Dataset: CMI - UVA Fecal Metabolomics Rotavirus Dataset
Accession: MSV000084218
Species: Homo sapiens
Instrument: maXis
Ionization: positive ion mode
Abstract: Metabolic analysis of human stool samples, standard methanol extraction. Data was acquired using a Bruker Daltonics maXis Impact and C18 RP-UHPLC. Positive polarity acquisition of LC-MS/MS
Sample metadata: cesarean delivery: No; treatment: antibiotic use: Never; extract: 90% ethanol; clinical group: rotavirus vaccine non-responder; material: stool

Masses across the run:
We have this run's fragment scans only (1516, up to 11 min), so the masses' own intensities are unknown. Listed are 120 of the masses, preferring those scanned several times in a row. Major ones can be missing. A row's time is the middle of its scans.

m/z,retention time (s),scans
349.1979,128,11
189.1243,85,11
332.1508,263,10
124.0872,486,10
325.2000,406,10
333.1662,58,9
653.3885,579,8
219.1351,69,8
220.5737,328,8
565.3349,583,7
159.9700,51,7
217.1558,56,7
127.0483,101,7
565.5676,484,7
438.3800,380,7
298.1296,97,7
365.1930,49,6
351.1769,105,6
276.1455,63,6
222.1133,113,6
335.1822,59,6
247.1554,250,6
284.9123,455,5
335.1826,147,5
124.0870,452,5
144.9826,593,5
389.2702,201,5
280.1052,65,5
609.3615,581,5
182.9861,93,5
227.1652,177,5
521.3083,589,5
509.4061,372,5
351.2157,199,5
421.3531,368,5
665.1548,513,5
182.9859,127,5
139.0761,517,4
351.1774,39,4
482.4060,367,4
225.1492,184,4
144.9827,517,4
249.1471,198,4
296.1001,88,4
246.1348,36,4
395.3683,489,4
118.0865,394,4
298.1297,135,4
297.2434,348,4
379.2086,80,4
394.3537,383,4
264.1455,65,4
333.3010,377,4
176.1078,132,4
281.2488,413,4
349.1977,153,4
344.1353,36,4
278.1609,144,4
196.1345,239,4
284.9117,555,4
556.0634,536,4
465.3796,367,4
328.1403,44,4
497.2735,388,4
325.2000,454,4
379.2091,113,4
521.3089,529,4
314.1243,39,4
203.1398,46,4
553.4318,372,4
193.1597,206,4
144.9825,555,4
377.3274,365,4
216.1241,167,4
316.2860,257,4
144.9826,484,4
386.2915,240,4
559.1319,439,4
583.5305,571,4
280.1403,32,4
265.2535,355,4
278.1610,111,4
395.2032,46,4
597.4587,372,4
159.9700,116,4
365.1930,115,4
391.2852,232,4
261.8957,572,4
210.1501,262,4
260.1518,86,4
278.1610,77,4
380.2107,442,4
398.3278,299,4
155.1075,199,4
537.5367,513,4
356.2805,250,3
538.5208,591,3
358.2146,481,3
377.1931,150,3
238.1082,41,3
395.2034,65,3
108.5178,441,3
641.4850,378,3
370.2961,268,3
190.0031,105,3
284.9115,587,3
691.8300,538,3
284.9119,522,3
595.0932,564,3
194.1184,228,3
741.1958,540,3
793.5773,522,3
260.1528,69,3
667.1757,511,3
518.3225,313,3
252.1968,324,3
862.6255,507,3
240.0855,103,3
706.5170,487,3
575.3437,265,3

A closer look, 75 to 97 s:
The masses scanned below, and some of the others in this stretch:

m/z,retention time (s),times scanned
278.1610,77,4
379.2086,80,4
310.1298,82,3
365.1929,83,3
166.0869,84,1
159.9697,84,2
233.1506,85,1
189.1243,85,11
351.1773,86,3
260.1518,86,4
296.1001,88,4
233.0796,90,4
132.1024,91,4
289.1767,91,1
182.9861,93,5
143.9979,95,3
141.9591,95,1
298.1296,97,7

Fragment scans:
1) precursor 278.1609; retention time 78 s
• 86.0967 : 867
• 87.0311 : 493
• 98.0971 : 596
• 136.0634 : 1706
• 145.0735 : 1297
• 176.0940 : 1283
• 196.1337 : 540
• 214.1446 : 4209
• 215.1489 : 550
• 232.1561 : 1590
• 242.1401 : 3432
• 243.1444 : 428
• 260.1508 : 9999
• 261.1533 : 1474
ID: C12H24NO6+; most likely C12H23NO6 as [M+H]+. No structure assigned.
Annotated peaks: 86.0967 C5H12N+ (loss of C7H12O6); 98.0971 C6H12N+ (loss of C6H12O6); 196.1337 C11H18NO2+; 214.1446 C11H20NO3+ (loss of CH2O2 + H2O); 232.1561 C11H22NO4+ (loss of CH2O2); 242.1401 C12H20NO4+ (loss of 2 H2O); 260.1508 C12H22NO5+ (loss of H2O)

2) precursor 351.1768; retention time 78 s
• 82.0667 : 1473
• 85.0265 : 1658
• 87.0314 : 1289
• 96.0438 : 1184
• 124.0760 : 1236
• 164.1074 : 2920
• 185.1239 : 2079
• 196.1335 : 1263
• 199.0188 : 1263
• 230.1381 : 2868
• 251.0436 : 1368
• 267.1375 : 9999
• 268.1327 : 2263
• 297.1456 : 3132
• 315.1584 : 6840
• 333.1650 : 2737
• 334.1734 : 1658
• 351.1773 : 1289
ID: Ion formula probably C14H27N2O8+. A better scan would help confirm this.

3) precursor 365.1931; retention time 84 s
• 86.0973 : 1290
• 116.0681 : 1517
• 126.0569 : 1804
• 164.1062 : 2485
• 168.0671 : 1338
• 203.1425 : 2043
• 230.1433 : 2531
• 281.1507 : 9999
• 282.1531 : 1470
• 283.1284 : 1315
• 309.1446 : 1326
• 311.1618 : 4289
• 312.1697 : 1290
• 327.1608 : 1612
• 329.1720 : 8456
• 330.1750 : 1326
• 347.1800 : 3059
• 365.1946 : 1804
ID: Ion formula C15H29N2O8+; adduct and structure open. A better scan would help confirm this.
Annotated peaks: 86.0973 C5H12N+; 168.0671 C8H10NO3+; 230.1433 C14H18N2O+•; 281.1507 C14H21N2O4+; 311.1618 C15H23N2O5+ (loss of 3 H2O); 312.1697 C15H24N2O5+•; 329.1720 C15H25N2O6+ (loss of 2 H2O); 365.1946 precursor

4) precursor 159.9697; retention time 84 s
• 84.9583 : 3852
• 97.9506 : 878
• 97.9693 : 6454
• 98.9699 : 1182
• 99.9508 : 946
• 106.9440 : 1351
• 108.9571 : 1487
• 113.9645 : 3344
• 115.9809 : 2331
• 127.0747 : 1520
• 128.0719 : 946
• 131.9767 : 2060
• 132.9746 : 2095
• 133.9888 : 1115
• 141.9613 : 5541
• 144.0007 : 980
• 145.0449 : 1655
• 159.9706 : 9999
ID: Likely inorganic or metal-containing ion.

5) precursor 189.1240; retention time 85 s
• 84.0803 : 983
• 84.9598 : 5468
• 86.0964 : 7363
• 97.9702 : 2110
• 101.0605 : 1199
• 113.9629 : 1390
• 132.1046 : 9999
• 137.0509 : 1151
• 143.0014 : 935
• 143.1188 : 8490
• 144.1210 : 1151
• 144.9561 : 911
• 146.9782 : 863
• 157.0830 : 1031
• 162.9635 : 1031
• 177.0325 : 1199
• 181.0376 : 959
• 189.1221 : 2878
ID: Ion formula C8H17N2O3+; adduct and structure open. Some main peaks are unassigned, so the spectrum may be mixed.

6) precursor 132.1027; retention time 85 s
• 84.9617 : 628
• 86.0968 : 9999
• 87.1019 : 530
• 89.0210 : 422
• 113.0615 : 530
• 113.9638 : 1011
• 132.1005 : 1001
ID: [M+H]+ of C6H13NO2; a weak lead is Leucine, CC(C)CC(N)C(=O)O or something close to it. A better scan would help confirm this.
Annotated peaks: 86.0968 C5H12N+ (loss of CH2O2)

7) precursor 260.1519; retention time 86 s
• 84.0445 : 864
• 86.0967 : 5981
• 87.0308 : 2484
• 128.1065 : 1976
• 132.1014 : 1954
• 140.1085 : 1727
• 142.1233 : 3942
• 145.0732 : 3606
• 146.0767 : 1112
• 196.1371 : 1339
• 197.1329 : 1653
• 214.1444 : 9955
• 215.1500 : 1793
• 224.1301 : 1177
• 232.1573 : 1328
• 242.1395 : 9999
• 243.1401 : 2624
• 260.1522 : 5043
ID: Losses from the precursor: CO to 232.1573, 2 H2O to 224.1301, CH2O2 + H2O to 196.1371. By mass alone: 142.1233 C8H16NO+, 140.1085 C8H14NO+, 86.0967 C5H12N+, 84.0445 C4H6NO+. Commonly read as 86.0967 (leucine or isoleucine immonium), though other structures fit.

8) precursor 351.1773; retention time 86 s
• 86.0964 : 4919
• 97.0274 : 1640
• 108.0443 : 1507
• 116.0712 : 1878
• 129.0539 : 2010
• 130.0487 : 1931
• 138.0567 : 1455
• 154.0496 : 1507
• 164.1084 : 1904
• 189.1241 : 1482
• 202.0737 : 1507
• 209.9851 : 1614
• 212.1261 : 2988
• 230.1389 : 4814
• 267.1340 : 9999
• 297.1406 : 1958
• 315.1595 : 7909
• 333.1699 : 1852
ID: Ion formula probably C14H27N2O8+.

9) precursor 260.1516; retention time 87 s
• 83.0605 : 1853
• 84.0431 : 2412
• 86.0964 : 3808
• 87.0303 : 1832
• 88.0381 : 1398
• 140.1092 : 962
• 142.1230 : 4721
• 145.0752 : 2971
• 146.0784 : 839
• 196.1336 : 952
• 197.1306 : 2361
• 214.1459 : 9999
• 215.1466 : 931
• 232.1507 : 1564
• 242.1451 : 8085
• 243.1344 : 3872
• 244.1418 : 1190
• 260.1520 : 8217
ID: Ion formula C12H22NO5+; adduct and structure open. A better scan would help confirm this.

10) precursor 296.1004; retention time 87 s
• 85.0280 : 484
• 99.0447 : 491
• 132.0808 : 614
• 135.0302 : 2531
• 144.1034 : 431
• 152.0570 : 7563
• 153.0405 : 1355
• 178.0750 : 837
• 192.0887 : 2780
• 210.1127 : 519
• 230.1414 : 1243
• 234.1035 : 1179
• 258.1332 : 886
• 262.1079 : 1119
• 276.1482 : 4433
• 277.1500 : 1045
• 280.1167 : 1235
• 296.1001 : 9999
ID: C11H14N5O5+; most likely C11H13N5O5 as [M+H]+. No structure assigned.
Annotated peaks: 85.0280 C4H5O2+; 99.0447 C5H7O2+ (loss of C6H7N5O3); 132.0808 C9H10N+ (loss of C2H4N4O5); 153.0405 C5H5N4O2+ (loss of C6H9NO3); 178.0750 C9H10N2O2+•; 192.0887 C8H10N5O+ (loss of C3H4O4); 296.1001 precursor

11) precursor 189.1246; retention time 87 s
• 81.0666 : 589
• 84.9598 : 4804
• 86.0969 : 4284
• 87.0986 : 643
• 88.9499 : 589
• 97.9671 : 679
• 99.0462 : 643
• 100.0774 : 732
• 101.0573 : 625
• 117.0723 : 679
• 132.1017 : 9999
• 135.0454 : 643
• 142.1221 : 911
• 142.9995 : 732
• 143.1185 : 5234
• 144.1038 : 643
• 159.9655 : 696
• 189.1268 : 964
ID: [M+H]+ of C8H16N2O3; a weak lead is Gly-Leu, CC(C)CC(NC(=O)CN)C(=O)O or something close to it.
Annotated peaks: 86.0969 C5H12N+ (loss of C3H5NO3); 132.1017 C6H14NO2+ (loss of C2H3NO); 143.1185 C7H15N2O+ (loss of CH2O2)

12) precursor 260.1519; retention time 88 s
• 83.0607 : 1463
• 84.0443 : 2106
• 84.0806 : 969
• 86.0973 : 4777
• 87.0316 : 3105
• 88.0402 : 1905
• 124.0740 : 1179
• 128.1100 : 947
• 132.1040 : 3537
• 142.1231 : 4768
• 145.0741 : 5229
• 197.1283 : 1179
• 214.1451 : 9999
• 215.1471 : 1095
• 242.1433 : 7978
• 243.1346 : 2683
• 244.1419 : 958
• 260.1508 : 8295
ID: Ion formula probably C12H22NO5+.
Annotated peaks: 84.0443 C4H6NO+ (loss of C8H16O4); 84.0806 C5H10N+ (loss of C7H12O5); 86.0973 C5H12N+ (loss of C7H10O5); 88.0402 C3H6NO2+ (loss of C9H16O3); 142.1231 C8H16NO+ (loss of C4H6O4); 214.1451 C11H20NO3+ (loss of CH2O2); 260.1508 precursor

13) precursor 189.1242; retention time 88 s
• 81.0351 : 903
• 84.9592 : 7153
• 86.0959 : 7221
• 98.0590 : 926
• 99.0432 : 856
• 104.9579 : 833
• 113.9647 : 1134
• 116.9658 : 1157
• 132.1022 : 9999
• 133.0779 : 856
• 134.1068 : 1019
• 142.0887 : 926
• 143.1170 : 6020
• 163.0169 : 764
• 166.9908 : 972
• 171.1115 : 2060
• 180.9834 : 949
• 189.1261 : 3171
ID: [M+H]+ of C8H16N2O3; a weak lead is Gly-Leu, CC(C)CC(NC(=O)CN)C(=O)O or something close to it.

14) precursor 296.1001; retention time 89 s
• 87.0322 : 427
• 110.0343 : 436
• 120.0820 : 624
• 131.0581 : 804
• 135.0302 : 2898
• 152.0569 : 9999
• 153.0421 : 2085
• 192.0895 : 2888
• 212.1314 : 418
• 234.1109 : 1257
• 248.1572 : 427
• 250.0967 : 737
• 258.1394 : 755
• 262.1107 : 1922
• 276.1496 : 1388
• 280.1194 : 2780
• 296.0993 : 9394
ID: C11H14N5O5+; most likely C11H13N5O5 as [M+H]+. No structure assigned.
Annotated peaks: 120.0820 C8H10N+ (loss of C3H4N4O5); 153.0421 C5H5N4O2+ (loss of C6H9NO3); 192.0895 C8H10N5O+ (loss of C3H4O4); 296.0993 precursor

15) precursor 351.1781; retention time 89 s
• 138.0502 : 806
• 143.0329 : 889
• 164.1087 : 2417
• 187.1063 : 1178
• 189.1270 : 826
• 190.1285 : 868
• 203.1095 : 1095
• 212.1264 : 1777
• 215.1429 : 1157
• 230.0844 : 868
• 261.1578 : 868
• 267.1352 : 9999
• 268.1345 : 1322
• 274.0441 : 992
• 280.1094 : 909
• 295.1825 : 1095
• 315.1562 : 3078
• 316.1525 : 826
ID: Ion formula probably C14H27N2O8+. A better scan would help confirm this.
Annotated peaks: 267.1352 C13H19N2O4+; 315.1562 C14H23N2O6+ (loss of 2 H2O)

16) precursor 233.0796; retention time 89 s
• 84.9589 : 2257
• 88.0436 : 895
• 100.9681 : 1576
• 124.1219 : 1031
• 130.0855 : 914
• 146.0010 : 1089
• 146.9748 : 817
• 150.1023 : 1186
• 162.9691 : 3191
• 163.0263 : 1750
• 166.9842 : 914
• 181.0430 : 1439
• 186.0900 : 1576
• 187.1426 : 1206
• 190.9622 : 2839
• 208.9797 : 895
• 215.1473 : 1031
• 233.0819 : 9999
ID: By mass alone: 150.1023 C8H12N3+.

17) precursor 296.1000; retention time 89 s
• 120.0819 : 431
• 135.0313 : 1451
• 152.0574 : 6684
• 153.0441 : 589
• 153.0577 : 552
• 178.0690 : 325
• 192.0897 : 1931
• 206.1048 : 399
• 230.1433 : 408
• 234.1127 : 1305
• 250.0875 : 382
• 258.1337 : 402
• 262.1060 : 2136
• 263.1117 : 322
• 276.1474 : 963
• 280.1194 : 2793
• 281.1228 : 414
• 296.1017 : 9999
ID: C11H14N5O5+; most likely C11H13N5O5 as [M+H]+. No structure assigned.
Annotated peaks: 120.0819 C8H10N+ (loss of C3H4N4O5); 135.0313 C5H3N4O+ (loss of C6H11NO4); 152.0574 C5H6N5O+ (loss of C6H8O4); 192.0897 C8H10N5O+ (loss of C3H4O4); 206.1048 C9H12N5O+ (loss of C2H2O4); 296.1017 precursor

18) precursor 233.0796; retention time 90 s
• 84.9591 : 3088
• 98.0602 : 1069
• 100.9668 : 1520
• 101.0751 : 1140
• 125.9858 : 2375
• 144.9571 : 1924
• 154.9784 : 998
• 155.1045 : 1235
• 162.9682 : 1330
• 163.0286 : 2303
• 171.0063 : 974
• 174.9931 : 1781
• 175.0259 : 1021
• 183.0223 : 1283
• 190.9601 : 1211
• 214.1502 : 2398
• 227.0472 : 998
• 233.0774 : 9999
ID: Unknown.

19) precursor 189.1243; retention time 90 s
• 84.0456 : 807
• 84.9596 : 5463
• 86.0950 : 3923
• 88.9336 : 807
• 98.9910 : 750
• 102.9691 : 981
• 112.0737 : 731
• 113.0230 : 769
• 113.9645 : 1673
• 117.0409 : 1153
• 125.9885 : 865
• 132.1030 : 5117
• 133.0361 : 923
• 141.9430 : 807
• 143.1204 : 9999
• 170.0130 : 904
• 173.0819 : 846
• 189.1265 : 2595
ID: C8H17N2O3+; most likely C8H16N2O3 as [M+H]+. No structure assigned.

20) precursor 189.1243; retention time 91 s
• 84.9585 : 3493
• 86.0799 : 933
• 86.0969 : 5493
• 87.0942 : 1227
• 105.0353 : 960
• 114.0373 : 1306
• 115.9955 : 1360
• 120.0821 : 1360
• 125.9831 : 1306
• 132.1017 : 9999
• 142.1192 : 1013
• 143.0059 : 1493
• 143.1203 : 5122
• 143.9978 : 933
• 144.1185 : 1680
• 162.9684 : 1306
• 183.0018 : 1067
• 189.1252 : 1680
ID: [M+H]+ of C8H16N2O3; a weak lead is Gly-Leu, CC(C)CC(NC(=O)CN)C(=O)O or something close to it.

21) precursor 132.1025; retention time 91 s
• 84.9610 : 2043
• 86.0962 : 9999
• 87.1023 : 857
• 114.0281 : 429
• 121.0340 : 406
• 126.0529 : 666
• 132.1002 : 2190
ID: C6H14NO2+; most likely C6H13NO2 as [M+H]+. No structure assigned.
Possible structures for C6H13NO2 [M+H]+ (probability): Leucine, CC(C)CC(N)C(=O)O, p=0.29; Isoleucine, CCC(C)C(N)C(=O)O, p=0.07; other, p=0.64
Annotated peaks: 86.0962 C5H12N+ (loss of CH2O2)

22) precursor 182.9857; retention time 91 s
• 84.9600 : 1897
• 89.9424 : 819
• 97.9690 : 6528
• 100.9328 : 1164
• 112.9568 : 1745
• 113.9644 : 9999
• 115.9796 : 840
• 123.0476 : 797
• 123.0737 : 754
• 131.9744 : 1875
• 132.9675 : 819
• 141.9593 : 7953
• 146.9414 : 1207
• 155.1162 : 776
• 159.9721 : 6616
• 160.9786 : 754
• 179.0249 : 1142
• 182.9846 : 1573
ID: Likely inorganic or metal-containing ion.

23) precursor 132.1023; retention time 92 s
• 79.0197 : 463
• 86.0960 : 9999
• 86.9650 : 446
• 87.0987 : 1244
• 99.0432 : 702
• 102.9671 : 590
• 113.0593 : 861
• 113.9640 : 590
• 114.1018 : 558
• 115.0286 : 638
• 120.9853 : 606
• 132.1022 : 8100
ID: [M+H]+ of C6H13NO2; a weak lead is Leucine, CC(C)CC(N)C(=O)O or something close to it. A better scan would help confirm this.
Annotated peaks: 86.0960 C5H12N+ (loss of CH2O2); 132.1022 precursor

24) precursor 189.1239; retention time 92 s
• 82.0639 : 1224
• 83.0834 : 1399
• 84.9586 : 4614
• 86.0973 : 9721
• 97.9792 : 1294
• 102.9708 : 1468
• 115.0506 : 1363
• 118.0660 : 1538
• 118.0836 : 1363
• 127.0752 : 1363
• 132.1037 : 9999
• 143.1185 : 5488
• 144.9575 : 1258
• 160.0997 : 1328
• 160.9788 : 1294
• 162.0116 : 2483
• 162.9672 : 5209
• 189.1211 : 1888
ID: Ion formula C8H17N2O3+; adduct and structure open. Some main peaks are unassigned, so the spectrum may be mixed.

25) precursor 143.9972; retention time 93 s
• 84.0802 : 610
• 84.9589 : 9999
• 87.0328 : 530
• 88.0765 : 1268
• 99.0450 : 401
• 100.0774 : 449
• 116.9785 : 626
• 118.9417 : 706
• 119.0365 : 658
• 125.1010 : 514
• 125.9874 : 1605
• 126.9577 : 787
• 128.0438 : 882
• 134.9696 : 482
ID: Likely inorganic or metal-containing ion.

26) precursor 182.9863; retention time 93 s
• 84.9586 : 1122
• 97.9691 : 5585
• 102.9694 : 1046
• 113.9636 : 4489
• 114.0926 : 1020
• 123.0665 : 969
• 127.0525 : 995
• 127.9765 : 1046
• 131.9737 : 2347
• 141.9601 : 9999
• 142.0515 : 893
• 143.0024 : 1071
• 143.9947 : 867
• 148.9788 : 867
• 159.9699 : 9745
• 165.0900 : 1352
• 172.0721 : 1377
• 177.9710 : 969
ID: Likely inorganic or metal-containing ion.

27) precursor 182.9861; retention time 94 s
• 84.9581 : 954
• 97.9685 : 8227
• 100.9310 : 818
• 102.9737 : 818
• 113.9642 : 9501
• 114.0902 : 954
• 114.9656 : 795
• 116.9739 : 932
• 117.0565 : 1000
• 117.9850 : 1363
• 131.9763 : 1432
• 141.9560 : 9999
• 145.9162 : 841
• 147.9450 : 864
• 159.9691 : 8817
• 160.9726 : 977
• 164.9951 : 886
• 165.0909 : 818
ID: Likely inorganic or metal-containing ion.

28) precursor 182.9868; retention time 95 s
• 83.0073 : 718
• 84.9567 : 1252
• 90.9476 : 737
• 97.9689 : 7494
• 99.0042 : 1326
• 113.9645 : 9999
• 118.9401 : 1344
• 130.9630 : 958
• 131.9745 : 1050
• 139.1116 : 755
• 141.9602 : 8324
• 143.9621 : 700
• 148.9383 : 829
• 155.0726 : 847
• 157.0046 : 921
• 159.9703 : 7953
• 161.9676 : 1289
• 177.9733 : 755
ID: Likely inorganic or metal-containing ion.

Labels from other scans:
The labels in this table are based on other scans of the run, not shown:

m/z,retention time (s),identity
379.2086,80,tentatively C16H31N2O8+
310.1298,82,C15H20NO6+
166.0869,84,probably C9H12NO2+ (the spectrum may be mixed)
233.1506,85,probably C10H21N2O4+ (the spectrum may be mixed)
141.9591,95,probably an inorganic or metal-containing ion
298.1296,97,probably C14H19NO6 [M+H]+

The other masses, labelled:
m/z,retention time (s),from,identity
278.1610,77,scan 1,probably C12H23NO6 [M+H]+
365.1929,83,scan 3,probably C15H29N2O8+
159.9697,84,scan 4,probably an inorganic or metal-containing ion
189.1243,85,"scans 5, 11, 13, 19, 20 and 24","tentatively Gly-Leu or an isomer, C8H16N2O3 [M+H]+"
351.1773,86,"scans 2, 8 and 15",tentatively C14H27N2O8+
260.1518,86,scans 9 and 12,probably C12H22NO5+
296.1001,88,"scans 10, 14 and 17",probably C11H13N5O5 [M+H]+
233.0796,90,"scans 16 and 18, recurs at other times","unknown (perhaps background, or a peak's tail)"
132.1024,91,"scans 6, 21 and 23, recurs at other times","tentatively Leucine or an isomer, C6H13NO2 [M+H]+ (perhaps background, or a peak's tail)"
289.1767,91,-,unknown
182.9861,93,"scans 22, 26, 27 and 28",probably an inorganic or metal-containing ion
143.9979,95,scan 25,probably an inorganic or metal-containing ion